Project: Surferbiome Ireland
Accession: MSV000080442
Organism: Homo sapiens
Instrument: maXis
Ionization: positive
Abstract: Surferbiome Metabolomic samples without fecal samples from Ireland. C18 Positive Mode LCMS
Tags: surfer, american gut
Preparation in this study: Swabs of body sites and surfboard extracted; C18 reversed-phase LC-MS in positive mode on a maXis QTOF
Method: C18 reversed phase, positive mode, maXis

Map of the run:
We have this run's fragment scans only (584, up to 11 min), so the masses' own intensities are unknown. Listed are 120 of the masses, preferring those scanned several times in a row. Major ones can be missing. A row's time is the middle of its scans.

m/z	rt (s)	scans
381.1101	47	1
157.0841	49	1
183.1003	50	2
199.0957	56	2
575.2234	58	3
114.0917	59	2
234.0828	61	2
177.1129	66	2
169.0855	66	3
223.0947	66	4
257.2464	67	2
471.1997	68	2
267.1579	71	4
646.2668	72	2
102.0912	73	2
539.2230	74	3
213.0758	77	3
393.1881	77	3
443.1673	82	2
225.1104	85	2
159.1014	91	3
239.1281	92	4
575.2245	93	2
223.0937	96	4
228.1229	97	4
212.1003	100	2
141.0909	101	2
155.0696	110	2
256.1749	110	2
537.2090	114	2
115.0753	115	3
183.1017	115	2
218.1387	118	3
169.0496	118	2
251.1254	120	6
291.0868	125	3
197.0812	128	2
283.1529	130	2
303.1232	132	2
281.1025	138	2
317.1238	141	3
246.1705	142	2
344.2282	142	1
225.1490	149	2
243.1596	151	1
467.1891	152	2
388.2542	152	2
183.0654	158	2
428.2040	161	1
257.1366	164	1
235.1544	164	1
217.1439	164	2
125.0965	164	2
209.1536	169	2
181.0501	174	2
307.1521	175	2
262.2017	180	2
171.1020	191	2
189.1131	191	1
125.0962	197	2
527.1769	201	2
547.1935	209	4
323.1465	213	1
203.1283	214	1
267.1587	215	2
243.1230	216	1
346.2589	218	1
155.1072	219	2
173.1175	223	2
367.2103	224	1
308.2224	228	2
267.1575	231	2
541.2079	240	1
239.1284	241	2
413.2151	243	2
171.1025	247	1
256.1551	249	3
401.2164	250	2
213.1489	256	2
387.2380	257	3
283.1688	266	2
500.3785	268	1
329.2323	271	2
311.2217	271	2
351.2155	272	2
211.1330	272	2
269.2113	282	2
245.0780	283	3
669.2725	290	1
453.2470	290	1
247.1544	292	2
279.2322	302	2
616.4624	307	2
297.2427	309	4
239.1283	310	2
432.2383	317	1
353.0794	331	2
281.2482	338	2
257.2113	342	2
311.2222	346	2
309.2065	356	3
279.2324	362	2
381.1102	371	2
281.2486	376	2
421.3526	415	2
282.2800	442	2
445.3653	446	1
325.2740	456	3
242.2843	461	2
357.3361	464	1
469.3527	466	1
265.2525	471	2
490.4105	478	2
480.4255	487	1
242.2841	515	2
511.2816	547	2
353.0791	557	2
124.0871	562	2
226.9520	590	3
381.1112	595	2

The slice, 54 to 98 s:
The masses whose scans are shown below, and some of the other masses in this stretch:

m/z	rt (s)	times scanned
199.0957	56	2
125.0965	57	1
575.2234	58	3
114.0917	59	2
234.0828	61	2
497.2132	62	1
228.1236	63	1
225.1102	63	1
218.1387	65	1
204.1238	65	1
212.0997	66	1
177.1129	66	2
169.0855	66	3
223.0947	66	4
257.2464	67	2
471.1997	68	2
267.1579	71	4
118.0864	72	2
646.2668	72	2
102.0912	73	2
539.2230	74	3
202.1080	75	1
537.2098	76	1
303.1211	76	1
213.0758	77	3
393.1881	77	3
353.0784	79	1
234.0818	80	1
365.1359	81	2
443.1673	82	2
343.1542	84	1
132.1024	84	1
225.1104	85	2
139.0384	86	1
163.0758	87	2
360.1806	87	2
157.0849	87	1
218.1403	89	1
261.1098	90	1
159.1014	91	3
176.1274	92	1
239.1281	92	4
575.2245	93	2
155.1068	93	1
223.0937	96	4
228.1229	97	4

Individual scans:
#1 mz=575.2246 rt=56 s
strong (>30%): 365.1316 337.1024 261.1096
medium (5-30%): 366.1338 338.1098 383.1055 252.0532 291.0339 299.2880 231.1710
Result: Ion formula probably C31H36NaO9+. This scan alone may not settle the call.

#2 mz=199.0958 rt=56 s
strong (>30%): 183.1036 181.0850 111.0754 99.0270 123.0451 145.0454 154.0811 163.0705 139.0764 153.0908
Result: Ion formula probably C10H15O4+. This scan alone may not settle the call. Some main peaks are unassigned, so the spectrum may be mixed.

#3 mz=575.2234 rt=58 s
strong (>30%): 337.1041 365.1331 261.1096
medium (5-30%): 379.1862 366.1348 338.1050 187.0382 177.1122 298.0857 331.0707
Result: Ion formula probably C31H36NaO9+. This scan alone may not settle the call.

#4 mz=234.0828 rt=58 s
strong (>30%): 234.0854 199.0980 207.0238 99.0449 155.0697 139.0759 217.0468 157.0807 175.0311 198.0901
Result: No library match. No formula scored well.

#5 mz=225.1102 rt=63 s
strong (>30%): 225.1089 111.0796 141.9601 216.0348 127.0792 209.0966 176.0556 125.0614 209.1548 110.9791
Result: Ion formula probably C10H18NaO4+. This scan alone may not settle the call. Some main peaks are unassigned, so the spectrum may be mixed.

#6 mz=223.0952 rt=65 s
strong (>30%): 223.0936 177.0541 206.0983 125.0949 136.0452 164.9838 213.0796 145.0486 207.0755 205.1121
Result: Ion formula probably C10H16NaO4+. This scan alone may not settle the call. Some main peaks are unassigned, so the spectrum may be mixed.

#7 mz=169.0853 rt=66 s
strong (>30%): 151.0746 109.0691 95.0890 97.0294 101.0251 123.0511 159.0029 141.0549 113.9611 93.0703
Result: Ion formula probably C9H13O3+. This scan alone may not settle the call.

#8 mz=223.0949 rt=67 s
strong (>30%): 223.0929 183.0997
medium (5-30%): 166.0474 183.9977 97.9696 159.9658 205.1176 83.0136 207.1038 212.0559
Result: Ion formula probably C10H16NaO4+. Some main peaks are unassigned, so the spectrum may be mixed.

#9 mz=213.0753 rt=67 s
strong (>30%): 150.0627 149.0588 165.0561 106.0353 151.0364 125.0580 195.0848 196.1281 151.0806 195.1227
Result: Ion formula probably C10H13O5+. This scan alone may not settle the call. Some main peaks are unassigned, so the spectrum may be mixed.

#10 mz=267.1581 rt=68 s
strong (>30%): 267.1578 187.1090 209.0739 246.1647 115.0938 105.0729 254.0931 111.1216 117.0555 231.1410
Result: Ion formula probably C15H23O4+. This scan alone may not settle the call. Some main peaks are unassigned, so the spectrum may be mixed.

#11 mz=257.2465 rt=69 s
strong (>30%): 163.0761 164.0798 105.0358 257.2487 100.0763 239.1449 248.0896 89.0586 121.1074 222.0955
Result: Ion formula probably C16H33O2+. This scan alone may not settle the call. Some main peaks are unassigned, so the spectrum may be mixed.

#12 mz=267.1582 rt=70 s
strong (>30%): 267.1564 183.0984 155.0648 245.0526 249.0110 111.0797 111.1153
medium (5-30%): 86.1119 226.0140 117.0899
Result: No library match. No formula scored well.

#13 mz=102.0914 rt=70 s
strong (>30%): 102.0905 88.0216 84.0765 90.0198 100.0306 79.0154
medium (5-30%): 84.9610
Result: Ion formula probably C5H12NO+. Some main peaks are unassigned, so the spectrum may be mixed.

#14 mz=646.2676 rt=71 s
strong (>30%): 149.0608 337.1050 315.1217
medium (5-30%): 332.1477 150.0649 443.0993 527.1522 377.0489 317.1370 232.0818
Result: Ion formula probably C36H40NO10+. Another ion of the same compound would help confirm this. Confidence 0.50.
Peaks: m/z 232.0818 C9H14NO6+; m/z 315.1217 C18H19O5+; m/z 317.1370 C18H21O5+; m/z 332.1477 C18H22NO5+; m/z 337.1050 C20H17O5+; m/z 377.0489 C17H13O10+; m/z 443.0993 C22H19O10+

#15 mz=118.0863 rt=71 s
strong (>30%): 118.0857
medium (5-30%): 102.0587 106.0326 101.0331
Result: Ion formula probably C5H12NO2+.

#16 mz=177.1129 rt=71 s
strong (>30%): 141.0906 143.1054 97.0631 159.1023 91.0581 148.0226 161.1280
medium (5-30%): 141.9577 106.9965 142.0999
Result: C8H17O4+; most likely C8H16O4 as [M+H]+. No structure assigned. Some main peaks are unassigned, so the spectrum may be mixed.

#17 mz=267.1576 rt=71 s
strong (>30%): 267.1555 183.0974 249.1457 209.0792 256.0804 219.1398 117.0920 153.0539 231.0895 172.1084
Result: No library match. No formula scored well. Neutral losses: H2O to 249.1457. Low-mass fragments fit 117.0920 C6H13O2+.

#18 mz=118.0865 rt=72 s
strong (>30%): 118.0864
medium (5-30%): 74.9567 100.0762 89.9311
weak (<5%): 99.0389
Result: The ion is C5H12NO2+.

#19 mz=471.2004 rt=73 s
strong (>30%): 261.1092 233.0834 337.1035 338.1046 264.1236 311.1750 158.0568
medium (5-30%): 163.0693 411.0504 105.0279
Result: Ion formula probably C24H32NaO8+. This scan alone may not settle the call. Some main peaks are unassigned, so the spectrum may be mixed.

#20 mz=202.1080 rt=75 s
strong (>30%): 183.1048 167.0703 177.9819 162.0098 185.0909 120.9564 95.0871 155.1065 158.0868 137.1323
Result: Ion formula probably C9H16NO4+. Some main peaks are unassigned, so the spectrum may be mixed.

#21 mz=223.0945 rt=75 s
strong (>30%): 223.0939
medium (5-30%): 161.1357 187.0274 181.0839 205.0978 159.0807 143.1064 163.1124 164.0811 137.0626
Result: Ion formula probably C10H16NaO4+. Another ion of the same compound would help confirm this.

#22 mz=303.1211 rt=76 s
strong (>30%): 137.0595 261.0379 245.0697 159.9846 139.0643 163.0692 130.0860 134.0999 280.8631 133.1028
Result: Ion formula probably C15H20NaO5+. Some main peaks are unassigned, so the spectrum may be mixed.

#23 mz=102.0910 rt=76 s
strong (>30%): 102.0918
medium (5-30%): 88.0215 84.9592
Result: Ion formula probably C5H12NO+. This scan alone may not settle the call.

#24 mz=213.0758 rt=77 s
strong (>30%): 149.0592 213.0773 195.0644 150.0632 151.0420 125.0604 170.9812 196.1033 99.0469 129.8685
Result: C10H13O5+; most likely C10H12O5 as [M+H]+. No structure assigned. Some main peaks are unassigned, so the spectrum may be mixed.

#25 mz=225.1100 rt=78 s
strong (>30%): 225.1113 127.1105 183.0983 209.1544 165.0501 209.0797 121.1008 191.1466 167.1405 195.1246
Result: Ion formula probably C10H18NaO4+. Some main peaks are unassigned, so the spectrum may be mixed.

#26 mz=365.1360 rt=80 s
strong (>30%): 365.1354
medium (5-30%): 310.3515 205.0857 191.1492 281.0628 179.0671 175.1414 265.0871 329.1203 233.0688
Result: The ion is C20H22NaO5+. Another ion of the same compound would help confirm this.

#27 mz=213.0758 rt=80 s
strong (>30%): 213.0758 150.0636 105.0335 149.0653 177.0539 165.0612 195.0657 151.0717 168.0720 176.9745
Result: Ion formula probably C10H13O5+. Some main peaks are unassigned, so the spectrum may be mixed.

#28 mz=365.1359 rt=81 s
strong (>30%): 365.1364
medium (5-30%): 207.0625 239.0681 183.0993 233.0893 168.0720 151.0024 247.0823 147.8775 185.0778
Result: Ion formula probably C20H22NaO5+. Another ion of the same compound would help confirm this.

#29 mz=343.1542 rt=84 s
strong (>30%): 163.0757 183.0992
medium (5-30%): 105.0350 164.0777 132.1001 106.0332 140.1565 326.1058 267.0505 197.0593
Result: Tentatively Di(propylene glycol) dibenzoate, CC(COCC(C)OC(=O)c1ccccc1)OC(=O)c1ccccc1 or a related isomer (C20H22O5, [M+H]+). Some main peaks are unassigned, so the spectrum may be mixed.

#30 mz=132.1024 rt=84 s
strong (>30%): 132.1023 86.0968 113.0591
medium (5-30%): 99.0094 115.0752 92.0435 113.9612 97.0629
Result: C6H14NO2+; most likely C6H13NO2 as [M+H]+. No structure assigned. This scan alone may not settle the call. Confidence 0.79.
Peaks: m/z 86.0968 C5H12N+ (loss of CH2O2); m/z 115.0752 C6H11O2+ (loss of NH3); m/z 132.1023 C6H14NO2+ precursor
Possible structures for C6H13NO2 [M+H]+ (probability): Isoleucine, CCC(C)C(N)C(=O)O: 13%; Leucine, CC(C)CC(N)C(=O)O: 4%; not listed: 83%

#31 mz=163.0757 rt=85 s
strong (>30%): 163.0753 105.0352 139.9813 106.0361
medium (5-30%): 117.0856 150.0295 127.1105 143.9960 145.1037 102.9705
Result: The ion is C10H11O2+. May be an in-source fragment. Some main peaks are unassigned, so the spectrum may be mixed.

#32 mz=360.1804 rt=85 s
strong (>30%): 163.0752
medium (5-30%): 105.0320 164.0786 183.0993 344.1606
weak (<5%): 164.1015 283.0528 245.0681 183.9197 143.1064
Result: The ion is C20H26NO5+. This scan alone may not settle the call. Confidence 0.96.
Peaks: m/z 163.0752 C10H11O2+

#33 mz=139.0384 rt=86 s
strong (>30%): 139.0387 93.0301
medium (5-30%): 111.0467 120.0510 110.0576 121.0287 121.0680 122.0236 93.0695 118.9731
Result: The ion is C7H7O3+. This scan alone may not settle the call.

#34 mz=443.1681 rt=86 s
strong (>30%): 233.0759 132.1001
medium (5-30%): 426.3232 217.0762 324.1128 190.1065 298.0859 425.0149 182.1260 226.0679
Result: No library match. No formula scored well.

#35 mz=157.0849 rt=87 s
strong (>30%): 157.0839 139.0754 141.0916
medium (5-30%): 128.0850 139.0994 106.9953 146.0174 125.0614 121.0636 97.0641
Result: Ion formula probably C6H14NaO3+. This scan alone may not settle the call.

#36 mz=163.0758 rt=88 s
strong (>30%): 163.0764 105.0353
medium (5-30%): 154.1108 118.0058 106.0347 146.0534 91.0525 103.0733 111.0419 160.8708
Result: The ion is C10H11O2+. This scan alone may not settle the call.

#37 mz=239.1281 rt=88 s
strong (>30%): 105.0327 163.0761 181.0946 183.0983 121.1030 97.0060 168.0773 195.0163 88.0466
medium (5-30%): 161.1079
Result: Ion formula probably C13H19O4+. Some main peaks are unassigned, so the spectrum may be mixed.

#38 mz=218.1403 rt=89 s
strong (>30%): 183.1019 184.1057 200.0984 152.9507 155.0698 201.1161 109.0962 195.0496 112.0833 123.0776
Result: The ion is C10H20NO4+. This scan alone may not settle the call. Some main peaks are unassigned, so the spectrum may be mixed.

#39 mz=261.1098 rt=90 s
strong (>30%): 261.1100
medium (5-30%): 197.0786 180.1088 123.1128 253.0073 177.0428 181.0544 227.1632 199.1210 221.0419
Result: Ion formula probably C13H18NaO4+. This scan alone may not settle the call. Some main peaks are unassigned, so the spectrum may be mixed.

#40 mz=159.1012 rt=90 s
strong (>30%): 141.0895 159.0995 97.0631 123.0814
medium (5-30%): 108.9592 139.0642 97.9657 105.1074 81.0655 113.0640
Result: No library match. No formula scored well. Neutral losses: H2O to 141.0895.

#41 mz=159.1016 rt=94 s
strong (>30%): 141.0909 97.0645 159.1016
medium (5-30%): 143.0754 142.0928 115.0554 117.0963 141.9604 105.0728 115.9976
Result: The ion is C8H15O3+.

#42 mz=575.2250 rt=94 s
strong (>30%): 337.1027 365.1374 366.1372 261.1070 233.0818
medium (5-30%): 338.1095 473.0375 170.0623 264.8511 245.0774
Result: Ion formula probably C31H36NaO9+. This scan alone may not settle the call. Some main peaks are unassigned, so the spectrum may be mixed.

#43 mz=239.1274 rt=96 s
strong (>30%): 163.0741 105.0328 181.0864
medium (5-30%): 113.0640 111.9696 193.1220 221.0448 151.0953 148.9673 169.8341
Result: Ion formula probably C13H19O4+. Some main peaks are unassigned, so the spectrum may be mixed.

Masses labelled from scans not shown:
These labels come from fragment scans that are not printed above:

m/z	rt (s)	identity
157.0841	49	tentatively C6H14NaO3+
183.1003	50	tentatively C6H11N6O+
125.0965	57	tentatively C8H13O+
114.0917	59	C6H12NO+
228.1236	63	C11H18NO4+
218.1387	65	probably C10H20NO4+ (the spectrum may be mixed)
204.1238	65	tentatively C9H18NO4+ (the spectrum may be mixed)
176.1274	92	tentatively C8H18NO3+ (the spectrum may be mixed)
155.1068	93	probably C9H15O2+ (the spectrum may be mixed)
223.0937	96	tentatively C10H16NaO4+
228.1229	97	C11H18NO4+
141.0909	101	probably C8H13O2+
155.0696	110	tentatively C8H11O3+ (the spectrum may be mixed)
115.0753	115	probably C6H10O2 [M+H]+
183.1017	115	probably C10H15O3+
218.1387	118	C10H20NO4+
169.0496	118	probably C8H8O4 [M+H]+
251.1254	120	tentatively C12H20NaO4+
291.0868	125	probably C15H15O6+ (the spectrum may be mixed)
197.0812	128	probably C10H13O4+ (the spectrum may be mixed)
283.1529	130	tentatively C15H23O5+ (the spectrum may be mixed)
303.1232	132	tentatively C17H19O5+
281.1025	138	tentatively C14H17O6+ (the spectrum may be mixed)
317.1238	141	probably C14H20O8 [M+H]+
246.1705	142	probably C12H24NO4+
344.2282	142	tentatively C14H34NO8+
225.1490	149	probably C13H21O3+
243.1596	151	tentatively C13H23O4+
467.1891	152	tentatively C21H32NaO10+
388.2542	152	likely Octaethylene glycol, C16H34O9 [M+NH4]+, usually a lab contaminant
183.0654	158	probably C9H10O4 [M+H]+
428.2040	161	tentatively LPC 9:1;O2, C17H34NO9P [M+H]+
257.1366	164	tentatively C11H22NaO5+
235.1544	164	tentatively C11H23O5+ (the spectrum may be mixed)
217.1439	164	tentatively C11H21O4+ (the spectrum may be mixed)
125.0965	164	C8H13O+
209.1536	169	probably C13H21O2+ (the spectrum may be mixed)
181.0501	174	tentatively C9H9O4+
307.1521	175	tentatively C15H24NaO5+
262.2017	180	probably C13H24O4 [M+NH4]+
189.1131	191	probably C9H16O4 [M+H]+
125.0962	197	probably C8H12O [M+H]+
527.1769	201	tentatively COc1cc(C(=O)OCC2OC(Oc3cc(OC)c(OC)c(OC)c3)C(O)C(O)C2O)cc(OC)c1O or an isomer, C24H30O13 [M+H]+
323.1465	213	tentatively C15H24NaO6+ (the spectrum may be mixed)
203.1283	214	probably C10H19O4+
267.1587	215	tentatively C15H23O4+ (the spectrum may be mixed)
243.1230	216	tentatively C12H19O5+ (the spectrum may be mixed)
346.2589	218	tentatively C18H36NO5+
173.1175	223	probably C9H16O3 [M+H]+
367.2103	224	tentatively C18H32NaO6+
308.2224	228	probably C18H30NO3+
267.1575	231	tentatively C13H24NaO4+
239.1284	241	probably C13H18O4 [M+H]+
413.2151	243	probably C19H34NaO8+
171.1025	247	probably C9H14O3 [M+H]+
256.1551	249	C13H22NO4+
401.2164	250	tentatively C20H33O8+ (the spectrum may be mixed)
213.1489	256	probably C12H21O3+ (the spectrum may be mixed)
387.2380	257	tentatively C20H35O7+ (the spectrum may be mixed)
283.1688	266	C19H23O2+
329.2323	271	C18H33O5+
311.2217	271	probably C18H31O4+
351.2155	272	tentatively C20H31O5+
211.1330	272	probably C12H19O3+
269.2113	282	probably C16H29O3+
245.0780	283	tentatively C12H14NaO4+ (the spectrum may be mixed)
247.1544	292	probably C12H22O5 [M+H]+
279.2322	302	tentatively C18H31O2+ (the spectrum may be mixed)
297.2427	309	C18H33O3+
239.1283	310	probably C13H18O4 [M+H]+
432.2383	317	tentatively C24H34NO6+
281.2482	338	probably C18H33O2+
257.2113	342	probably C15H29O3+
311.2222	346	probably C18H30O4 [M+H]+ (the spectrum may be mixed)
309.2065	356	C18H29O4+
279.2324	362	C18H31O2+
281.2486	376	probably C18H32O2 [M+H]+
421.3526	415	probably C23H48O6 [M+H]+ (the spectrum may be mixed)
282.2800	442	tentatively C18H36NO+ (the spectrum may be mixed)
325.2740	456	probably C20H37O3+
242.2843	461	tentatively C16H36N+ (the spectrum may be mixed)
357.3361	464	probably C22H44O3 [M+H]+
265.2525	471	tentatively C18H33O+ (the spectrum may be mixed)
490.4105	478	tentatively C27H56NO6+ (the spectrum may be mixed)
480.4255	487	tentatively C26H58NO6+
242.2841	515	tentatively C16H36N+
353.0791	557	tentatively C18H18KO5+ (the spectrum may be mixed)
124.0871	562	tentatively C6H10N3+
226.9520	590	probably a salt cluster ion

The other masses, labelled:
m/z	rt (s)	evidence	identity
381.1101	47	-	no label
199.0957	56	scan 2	tentatively C10H15O4+ (the spectrum may be mixed)
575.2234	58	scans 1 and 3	tentatively C31H36NaO9+
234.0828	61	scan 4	no label
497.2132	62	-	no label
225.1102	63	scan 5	tentatively C10H18NaO4+ (the spectrum may be mixed)
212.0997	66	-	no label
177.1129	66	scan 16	probably C8H16O4 [M+H]+ (the spectrum may be mixed)
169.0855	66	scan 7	tentatively C9H13O3+
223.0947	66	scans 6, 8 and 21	tentatively C10H16NaO4+ (the spectrum may be mixed)
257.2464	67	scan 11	tentatively C16H33O2+ (the spectrum may be mixed)
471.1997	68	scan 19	tentatively C24H32NaO8+ (the spectrum may be mixed)
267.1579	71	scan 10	tentatively C15H23O4+ (the spectrum may be mixed)
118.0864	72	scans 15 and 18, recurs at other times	tentatively C5H12NO2+ (perhaps background, or a peak's tail)
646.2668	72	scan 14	tentatively C36H40NO10+
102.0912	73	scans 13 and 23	tentatively C5H12NO+ (the spectrum may be mixed)
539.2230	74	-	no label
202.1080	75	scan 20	tentatively C9H16NO4+ (the spectrum may be mixed)
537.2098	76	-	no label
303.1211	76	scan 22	tentatively C15H20NaO5+ (the spectrum may be mixed)
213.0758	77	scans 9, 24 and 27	probably C10H12O5 [M+H]+ (the spectrum may be mixed)
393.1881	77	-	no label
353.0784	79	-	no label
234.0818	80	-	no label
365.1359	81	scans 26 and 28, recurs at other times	probably C20H22NaO5+ (perhaps background, or a peak's tail)
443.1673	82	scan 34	no label
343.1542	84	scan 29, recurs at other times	tentatively Di(propylene glycol) dibenzoate or an isomer, C20H22O5 [M+H]+ (the spectrum may be mixed), usually a lab contaminant (perhaps background, or a peak's tail)
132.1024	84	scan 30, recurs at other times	probably C6H13NO2 [M+H]+ (perhaps background, or a peak's tail)
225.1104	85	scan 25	tentatively C10H18NaO4+ (the spectrum may be mixed)
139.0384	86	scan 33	probably C7H7O3+
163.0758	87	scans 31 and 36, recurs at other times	probably C10H11O2+ (the spectrum may be mixed) (perhaps background, or a peak's tail)
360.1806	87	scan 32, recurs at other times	probably C20H26NO5+ (perhaps background, or a peak's tail)
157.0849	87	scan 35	tentatively C6H14NaO3+
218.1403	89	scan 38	probably C10H20NO4+ (the spectrum may be mixed)
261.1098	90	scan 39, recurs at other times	tentatively C13H18NaO4+ (the spectrum may be mixed) (perhaps background, or a peak's tail)
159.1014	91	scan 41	probably C8H15O3+
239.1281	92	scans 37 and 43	tentatively C13H19O4+ (the spectrum may be mixed)
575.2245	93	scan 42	tentatively C31H36NaO9+ (the spectrum may be mixed)
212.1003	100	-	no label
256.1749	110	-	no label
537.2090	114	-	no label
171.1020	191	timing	probably [M+H-H2O]+ of the molecule that gives 189.1131 (C9H16O4)
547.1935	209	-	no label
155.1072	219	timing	probably [M+H-H2O]+ of the molecule that gives 173.1175 (C9H16O3)
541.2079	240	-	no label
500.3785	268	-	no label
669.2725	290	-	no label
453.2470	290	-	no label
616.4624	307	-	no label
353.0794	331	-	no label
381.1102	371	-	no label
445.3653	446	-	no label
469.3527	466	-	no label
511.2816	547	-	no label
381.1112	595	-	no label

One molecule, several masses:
- At 191 s, 2 masses probably come from one molecule, C9H16O4: 189.1131 [M+H]+ and 171.1020 [M+H-H2O]+.
- At 223 s, 2 masses probably come from one molecule, C9H16O3: 173.1175 [M+H]+ and 155.1072 [M+H-H2O]+.